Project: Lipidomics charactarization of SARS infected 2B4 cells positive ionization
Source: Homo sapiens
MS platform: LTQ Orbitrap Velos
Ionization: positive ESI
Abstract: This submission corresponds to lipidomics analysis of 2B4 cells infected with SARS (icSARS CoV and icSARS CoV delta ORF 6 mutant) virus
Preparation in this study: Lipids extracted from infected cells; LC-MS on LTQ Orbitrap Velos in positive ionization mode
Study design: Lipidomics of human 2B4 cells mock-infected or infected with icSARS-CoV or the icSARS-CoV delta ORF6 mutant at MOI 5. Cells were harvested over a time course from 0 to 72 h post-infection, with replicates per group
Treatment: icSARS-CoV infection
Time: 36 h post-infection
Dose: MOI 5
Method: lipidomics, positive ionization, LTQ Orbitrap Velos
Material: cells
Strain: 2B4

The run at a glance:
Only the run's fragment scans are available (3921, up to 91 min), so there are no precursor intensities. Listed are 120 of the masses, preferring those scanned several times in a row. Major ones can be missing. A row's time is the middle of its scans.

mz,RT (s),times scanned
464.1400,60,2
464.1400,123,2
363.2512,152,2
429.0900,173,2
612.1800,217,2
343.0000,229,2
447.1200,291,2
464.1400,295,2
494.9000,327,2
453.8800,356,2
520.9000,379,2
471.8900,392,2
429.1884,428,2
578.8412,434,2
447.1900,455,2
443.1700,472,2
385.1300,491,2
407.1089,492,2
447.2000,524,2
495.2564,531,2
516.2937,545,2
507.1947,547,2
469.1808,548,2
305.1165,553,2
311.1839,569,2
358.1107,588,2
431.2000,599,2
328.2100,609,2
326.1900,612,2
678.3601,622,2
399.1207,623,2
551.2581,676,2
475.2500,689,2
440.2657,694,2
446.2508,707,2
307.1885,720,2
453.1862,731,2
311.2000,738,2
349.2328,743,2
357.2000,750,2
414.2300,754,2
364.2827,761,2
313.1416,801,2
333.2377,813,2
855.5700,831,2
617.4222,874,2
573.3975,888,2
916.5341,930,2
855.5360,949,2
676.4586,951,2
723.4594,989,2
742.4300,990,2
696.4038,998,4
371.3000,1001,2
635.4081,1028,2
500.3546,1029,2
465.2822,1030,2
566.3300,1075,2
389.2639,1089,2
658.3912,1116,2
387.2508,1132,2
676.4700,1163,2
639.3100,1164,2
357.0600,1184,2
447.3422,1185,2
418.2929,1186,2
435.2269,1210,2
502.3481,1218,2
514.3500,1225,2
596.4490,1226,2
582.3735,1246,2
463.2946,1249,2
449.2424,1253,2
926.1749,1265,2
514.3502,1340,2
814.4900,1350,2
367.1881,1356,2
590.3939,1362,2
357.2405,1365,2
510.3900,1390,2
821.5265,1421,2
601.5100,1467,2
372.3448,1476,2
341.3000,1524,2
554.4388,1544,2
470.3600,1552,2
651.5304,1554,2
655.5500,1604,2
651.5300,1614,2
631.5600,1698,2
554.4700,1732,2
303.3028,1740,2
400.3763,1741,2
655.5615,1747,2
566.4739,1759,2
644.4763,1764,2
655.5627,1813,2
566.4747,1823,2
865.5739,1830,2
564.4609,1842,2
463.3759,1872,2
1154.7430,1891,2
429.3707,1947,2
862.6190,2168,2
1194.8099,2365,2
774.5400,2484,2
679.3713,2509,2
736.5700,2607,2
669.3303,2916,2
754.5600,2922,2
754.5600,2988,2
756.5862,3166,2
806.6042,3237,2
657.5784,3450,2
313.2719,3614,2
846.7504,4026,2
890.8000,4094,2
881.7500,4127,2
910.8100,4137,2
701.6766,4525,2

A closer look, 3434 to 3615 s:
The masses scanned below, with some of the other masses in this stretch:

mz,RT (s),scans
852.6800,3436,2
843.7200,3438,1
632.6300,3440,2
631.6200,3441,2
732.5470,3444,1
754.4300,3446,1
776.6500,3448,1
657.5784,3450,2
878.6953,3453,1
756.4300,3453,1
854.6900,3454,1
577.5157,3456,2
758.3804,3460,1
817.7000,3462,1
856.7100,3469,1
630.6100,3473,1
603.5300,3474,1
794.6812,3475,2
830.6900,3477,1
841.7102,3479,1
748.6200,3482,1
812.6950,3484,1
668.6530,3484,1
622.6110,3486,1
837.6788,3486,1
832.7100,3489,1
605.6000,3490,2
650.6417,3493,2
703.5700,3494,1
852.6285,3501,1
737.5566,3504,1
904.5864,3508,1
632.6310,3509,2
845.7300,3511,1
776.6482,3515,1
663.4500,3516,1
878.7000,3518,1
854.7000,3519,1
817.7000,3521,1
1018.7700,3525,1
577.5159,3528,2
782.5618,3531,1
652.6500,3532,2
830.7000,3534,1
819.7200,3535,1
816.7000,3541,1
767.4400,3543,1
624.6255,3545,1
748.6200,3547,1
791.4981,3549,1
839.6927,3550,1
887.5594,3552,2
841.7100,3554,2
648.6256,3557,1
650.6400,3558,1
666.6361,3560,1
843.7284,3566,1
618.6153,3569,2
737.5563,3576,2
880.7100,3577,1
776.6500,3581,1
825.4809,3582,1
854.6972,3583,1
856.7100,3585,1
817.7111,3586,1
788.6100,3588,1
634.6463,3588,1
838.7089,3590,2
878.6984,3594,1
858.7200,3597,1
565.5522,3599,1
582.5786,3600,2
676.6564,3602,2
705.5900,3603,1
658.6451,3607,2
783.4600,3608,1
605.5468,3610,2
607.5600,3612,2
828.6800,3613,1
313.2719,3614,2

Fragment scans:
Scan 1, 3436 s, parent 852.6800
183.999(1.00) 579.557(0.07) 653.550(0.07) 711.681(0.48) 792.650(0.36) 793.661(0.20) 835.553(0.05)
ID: Composition C50H95NO7P+; not identified further. A better scan would help confirm this.

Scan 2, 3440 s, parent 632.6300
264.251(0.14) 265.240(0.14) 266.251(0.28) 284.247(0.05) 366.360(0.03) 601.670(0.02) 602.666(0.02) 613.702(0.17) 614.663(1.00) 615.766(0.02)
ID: Composition C42H82NO2+; not identified further. A better scan would help confirm this. Some main peaks are unassigned, so the spectrum may be mixed.

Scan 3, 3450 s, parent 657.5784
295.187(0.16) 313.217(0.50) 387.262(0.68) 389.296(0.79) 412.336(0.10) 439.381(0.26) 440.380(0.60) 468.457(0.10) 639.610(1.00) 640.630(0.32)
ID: Tentative composition C43H77O4+. Some main peaks are unassigned, so the spectrum may be mixed.

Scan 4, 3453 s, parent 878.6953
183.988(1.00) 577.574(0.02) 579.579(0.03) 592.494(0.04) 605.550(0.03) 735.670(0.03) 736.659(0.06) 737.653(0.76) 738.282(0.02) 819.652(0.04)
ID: Tentative composition C52H97NO7P+. A better scan would help confirm this.

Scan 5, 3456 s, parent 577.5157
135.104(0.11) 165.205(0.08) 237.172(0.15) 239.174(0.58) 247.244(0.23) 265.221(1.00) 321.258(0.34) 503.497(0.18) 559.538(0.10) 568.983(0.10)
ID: Composition C37H69O4+; not identified further. A better scan would help confirm this.

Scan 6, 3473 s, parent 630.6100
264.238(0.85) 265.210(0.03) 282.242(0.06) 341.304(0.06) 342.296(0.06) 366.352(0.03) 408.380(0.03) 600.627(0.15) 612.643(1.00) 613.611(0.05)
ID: Likely inorganic or metal-containing ion.

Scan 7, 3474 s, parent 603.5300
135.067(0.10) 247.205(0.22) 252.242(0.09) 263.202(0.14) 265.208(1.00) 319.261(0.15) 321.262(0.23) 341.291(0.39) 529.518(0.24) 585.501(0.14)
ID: Tentative composition C39H71O4+. A better scan would help confirm this.

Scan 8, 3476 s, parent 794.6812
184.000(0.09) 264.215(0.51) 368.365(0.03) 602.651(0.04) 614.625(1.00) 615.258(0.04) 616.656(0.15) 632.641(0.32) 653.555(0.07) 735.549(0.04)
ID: Composition C48H92NO7+; not identified further. A better scan would help confirm this.

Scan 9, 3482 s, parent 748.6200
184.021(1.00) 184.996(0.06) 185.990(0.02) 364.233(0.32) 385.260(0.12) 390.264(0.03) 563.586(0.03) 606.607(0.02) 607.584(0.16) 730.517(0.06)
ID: Tentative composition C42H87NO7P+. A better scan would help confirm this. Some main peaks are unassigned, so the spectrum may be mixed.

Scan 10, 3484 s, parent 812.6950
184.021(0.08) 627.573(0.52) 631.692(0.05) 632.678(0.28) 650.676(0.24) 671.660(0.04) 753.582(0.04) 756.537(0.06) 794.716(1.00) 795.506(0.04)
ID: Tentative composition C48H94NO8+.

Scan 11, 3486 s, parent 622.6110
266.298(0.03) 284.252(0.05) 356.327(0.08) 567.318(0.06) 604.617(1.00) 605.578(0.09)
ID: Likely inorganic or metal-containing ion.

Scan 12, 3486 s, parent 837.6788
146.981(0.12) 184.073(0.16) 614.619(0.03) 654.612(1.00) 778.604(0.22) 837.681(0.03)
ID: Likely the lipid SM 42:1;O2 (C47H95N2O6P, [M+Na]+).
Assigned peaks:
  146.981 C2H5NaO4P+
  654.612 C42H81NNaO2+
  778.604 C44H86NNaO6P+ (C3H9N lost)
  837.681 precursor

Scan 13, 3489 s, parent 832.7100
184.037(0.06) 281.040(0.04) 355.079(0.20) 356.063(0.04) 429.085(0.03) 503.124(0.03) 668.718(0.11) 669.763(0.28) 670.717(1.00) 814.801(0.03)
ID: A weak lead: HexCer 42:0;O3, C48H95NO9, [M+H]+. What was isolated is the M+2 isotope of that ion.

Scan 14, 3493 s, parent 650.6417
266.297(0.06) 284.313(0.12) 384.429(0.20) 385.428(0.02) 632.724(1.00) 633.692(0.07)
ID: Composition C42H84NO3+; not identified further. A better scan would help confirm this.

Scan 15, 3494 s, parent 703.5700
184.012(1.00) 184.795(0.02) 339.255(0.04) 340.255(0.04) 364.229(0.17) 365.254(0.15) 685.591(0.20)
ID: Candidate ion formulas, none certain: C39H80N2O6P+, score 0.24. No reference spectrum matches.

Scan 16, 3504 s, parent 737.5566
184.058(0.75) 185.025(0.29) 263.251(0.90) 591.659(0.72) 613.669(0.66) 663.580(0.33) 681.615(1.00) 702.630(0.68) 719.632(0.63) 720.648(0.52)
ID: Tentative composition C42H78N2O6P+. A better scan would help confirm this. Some main peaks are unassigned, so the spectrum may be mixed.

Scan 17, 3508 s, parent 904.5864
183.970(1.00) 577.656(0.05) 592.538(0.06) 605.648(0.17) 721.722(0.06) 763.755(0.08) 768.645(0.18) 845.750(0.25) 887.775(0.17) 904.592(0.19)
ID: Tentative composition C47H87NO13P+. Some main peaks are unassigned, so the spectrum may be mixed.

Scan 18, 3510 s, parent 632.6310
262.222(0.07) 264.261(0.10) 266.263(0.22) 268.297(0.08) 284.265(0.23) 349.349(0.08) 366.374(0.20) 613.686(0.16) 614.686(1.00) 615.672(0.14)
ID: Tentative composition C42H82NO2+. A better scan would help confirm this.

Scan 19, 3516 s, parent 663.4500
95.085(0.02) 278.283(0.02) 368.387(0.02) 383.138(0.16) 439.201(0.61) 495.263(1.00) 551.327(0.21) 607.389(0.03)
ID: [M+H]+ of C42H63O4P; probably Tris(2,4-di-tert-butylphenyl)phosphate, CC(C)(C)c1ccc(OP(=O)(Oc2ccc(C(C)(C)C)cc2C(C)(C)C)Oc2ccc(C(C)(C)C)cc2C(C)(C)C)c(C(C)(C)C)c1 or a near isomer. Likely class: Organic phosphoric acids and derivatives.
Assigned peaks:
  383.138 C22H24O4P+
  439.201 C26H32O4P+
  495.263 C30H40O4P+
  551.327 C34H48O4P+
Structure candidates for C42H63O4P [M+H]+, most likely first:
  Tris(2,4-di-tert-butylphenyl)phosphate, CC(C)(C)c1ccc(OP(=O)(Oc2ccc(C(C)(C)C)cc2C(C)(C)C)Oc2ccc(C(C)(C)C)cc2C(C)(C)C)c(C(C)(C)C)c1: 43%
  tris(3,5-ditert-butylphenyl) phosphate, CC(C)(C)c1cc(OP(=O)(Oc2cc(C(C)(C)C)cc(C(C)(C)C)c2)Oc2cc(C(C)(C)C)cc(C(C)(C)C)c2)cc(C(C)(C)C)c1: 3%
  not listed: 54%

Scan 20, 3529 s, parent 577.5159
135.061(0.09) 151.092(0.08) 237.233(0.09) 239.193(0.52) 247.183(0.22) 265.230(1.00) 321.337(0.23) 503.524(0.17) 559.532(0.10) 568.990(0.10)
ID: Composition C37H69O4+; not identified further. A better scan would help confirm this.

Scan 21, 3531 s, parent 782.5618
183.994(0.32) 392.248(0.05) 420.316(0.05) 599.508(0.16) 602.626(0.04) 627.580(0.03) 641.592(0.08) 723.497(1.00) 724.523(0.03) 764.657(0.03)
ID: Tentative composition C42H82NNaO8P+.

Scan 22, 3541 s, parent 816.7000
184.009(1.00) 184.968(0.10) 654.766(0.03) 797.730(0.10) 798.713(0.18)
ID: Tentative composition C47H96N2O6P+. What was isolated is the M+1 isotope of that ion.

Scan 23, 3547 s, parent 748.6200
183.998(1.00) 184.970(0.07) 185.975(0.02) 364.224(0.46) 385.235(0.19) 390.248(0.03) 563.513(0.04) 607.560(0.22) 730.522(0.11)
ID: Tentative composition C42H87NO7P+. A better scan would help confirm this. Some main peaks are unassigned, so the spectrum may be mixed.

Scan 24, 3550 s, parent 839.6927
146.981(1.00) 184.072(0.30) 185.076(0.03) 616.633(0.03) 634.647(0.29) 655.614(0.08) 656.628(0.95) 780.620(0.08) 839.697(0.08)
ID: Likely formula C47H97N2O6P ([M+Na]+, ion C47H97N2NaO6P+).
Assigned peaks:
  146.981 C2H5NaO4P+
  634.647 C42H84NO2+
  656.628 C42H83NNaO2+
  780.620 C44H88NNaO6P+ (C3H9N lost)
  839.697 precursor

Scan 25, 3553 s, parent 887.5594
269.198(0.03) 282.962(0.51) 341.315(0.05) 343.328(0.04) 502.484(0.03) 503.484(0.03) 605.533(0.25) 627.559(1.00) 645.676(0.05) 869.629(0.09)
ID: Likely formula C45H85O13P ([M+Na]+, ion C45H85NaO13P+). A better scan would help confirm this.
Assigned peaks:
  605.533 C35H73O7+

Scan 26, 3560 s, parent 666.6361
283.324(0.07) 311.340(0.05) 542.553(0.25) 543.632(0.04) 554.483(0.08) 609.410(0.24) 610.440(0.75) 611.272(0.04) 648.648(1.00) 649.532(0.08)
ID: Tentative composition C42H84NO4+. Some main peaks are unassigned, so the spectrum may be mixed.

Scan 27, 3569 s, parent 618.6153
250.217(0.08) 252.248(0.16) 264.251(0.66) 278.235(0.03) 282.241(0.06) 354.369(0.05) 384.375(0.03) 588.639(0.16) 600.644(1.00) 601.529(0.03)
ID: Composition C41H80NO2+; not identified further. A better scan would help confirm this. Some main peaks are unassigned, so the spectrum may be mixed.

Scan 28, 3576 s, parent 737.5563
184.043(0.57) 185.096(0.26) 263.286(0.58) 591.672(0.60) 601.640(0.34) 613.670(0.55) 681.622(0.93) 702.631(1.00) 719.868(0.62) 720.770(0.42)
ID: Tentative composition C42H78N2O6P+. A better scan would help confirm this. Some main peaks are unassigned, so the spectrum may be mixed.

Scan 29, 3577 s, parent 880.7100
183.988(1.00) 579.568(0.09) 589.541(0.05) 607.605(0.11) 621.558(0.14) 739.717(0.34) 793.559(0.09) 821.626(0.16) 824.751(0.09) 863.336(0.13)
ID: Tentative composition C52H99NO7P+. A better scan would help confirm this.

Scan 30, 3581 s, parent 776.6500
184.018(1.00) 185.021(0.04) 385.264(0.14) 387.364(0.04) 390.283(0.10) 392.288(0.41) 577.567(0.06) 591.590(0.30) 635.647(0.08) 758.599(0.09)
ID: Tentative composition C44H91NO7P+. A better scan would help confirm this. Some main peaks are unassigned, so the spectrum may be mixed.

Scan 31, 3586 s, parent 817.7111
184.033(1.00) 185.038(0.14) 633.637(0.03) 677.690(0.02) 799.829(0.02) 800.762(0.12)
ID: Tentative composition C47H98N2O6P+. This ion alone may not settle the call. Some main peaks are unassigned, so the spectrum may be mixed.

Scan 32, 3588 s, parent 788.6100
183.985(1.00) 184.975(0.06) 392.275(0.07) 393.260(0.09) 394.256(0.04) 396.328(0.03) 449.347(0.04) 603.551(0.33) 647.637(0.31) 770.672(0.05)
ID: Tentative composition C44H87NO8P+. A better scan would help confirm this. Some main peaks are unassigned, so the spectrum may be mixed.

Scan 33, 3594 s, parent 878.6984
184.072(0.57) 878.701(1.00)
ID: Likely formula C52H96NO7P ([M+H]+, ion C52H97NO7P+). A better scan would help confirm this.
Assigned peaks:
  184.072 C5H15NO4P+
  878.701 precursor

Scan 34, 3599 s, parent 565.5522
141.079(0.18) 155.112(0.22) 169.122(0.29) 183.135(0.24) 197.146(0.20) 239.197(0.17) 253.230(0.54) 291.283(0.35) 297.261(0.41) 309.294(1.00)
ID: Composition C37H73O3+; not identified further. This ion alone may not settle the call. Some main peaks are unassigned, so the spectrum may be mixed.

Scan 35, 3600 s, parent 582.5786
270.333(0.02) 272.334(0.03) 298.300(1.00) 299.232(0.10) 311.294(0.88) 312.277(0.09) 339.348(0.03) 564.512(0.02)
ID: Composition C37H76NO3+; not identified further. A better scan would help confirm this.

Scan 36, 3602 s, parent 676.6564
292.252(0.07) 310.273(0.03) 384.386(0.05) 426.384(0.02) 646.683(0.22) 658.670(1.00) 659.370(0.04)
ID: Likely inorganic or metal-containing ion.

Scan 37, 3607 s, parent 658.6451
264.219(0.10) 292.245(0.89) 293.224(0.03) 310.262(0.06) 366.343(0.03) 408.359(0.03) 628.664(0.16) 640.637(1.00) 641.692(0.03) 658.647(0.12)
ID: Tentative composition C44H84NO2+. A better scan would help confirm this. Some main peaks are unassigned, so the spectrum may be mixed.

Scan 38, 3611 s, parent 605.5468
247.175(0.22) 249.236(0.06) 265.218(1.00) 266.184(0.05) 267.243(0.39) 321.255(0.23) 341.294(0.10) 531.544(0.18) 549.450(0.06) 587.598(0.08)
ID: Composition C39H73O4+; not identified further. A better scan would help confirm this.

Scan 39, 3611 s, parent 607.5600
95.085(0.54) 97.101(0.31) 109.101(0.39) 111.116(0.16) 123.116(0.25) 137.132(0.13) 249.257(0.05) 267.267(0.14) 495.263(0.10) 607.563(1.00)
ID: Composition C39H75O4+; not identified further. Likely class: Glycerolipids.
Assigned peaks:
  95.085 C7H11+
  97.101 C7H13+
  109.101 C8H13+
  111.116 C8H15+
  123.116 C9H15+
  137.132 C10H17+
  249.257 C18H33+
  267.267 C18H35O+
  607.563 precursor

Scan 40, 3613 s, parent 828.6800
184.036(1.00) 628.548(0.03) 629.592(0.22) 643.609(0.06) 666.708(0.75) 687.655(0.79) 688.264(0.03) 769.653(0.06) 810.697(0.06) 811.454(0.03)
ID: Tentative composition C48H95NO7P+.
Assigned peaks:
  184.036 C4H11NO5P+
  666.708 C44H92NO2+

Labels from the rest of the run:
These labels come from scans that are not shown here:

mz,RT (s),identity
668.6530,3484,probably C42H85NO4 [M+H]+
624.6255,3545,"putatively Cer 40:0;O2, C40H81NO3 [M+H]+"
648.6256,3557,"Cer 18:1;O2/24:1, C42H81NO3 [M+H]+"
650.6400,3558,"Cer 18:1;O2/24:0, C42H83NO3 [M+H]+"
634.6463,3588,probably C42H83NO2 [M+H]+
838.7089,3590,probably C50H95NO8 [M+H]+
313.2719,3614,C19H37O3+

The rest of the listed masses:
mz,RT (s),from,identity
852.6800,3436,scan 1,probably C50H95NO7P+
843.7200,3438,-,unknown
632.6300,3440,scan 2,probably C42H82NO2+ (the spectrum may be mixed)
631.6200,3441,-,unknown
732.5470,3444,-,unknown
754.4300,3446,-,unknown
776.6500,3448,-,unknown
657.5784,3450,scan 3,tentatively C43H77O4+ (the spectrum may be mixed)
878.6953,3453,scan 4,tentatively C52H97NO7P+
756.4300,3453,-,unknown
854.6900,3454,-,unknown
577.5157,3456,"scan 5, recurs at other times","probably C37H69O4+ (perhaps background, or a peak's tail)"
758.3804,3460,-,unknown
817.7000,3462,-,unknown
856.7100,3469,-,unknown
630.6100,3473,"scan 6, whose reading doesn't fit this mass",unknown
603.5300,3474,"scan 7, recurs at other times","tentatively C39H71O4+ (perhaps background, or a peak's tail)"
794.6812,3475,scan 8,probably C48H92NO7+
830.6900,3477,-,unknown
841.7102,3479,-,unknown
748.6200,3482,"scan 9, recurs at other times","tentatively C42H87NO7P+ (the spectrum may be mixed) (perhaps background, or a peak's tail)"
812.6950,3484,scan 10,tentatively C48H94NO8+
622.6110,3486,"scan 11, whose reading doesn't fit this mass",unknown
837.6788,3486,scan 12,"likely SM 42:1;O2, C47H95N2O6P [M+Na]+"
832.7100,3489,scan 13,perhaps an isotope peak of C48H96NO9+
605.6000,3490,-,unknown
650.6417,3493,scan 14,probably C42H84NO3+
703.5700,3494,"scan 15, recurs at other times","unknown (perhaps background, or a peak's tail)"
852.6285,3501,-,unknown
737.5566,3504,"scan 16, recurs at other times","tentatively C42H78N2O6P+ (the spectrum may be mixed) (perhaps background, or a peak's tail)"
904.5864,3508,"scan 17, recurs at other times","tentatively C47H87NO13P+ (the spectrum may be mixed) (perhaps background, or a peak's tail)"
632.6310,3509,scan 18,tentatively C42H82NO2+
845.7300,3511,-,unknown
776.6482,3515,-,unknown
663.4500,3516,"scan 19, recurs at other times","likely Tris(2,4-di-tert-butylphenyl)phosphate or an isomer, C42H63O4P [M+H]+, usually a lab contaminant (perhaps background, or a peak's tail)"
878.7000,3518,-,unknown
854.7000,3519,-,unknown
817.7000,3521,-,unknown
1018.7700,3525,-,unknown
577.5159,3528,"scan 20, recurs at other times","probably C37H69O4+ (perhaps background, or a peak's tail)"
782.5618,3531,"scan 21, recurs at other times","tentatively C42H82NNaO8P+ (perhaps background, or a peak's tail)"
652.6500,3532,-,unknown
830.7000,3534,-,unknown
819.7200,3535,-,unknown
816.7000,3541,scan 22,perhaps an isotope peak of C47H96N2O6P+
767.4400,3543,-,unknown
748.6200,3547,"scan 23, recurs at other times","tentatively C42H87NO7P+ (the spectrum may be mixed) (perhaps background, or a peak's tail)"
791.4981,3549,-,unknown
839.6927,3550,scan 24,probably C47H97N2O6P [M+Na]+
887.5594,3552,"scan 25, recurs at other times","probably C45H85O13P [M+Na]+ (perhaps background, or a peak's tail)"
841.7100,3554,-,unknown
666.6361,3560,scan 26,tentatively C42H84NO4+ (the spectrum may be mixed)
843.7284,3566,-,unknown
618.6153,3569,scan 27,probably C41H80NO2+ (the spectrum may be mixed)
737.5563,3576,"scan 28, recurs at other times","tentatively C42H78N2O6P+ (the spectrum may be mixed) (perhaps background, or a peak's tail)"
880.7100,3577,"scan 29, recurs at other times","tentatively C52H99NO7P+ (perhaps background, or a peak's tail)"
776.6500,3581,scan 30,tentatively C44H91NO7P+ (the spectrum may be mixed)
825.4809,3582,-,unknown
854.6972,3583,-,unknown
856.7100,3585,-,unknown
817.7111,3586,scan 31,tentatively C47H98N2O6P+ (the spectrum may be mixed)
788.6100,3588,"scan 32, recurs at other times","tentatively C44H87NO8P+ (the spectrum may be mixed) (perhaps background, or a peak's tail)"
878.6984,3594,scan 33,probably C52H96NO7P [M+H]+
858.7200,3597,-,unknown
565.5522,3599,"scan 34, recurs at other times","probably C37H73O3+ (the spectrum may be mixed) (perhaps background, or a peak's tail)"
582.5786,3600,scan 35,probably C37H76NO3+
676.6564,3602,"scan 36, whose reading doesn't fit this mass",unknown
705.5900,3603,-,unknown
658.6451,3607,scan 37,tentatively C44H84NO2+ (the spectrum may be mixed)
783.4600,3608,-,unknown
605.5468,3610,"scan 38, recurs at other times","probably C39H73O4+ (perhaps background, or a peak's tail)"
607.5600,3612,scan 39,C39H75O4+
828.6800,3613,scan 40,tentatively C48H95NO7P+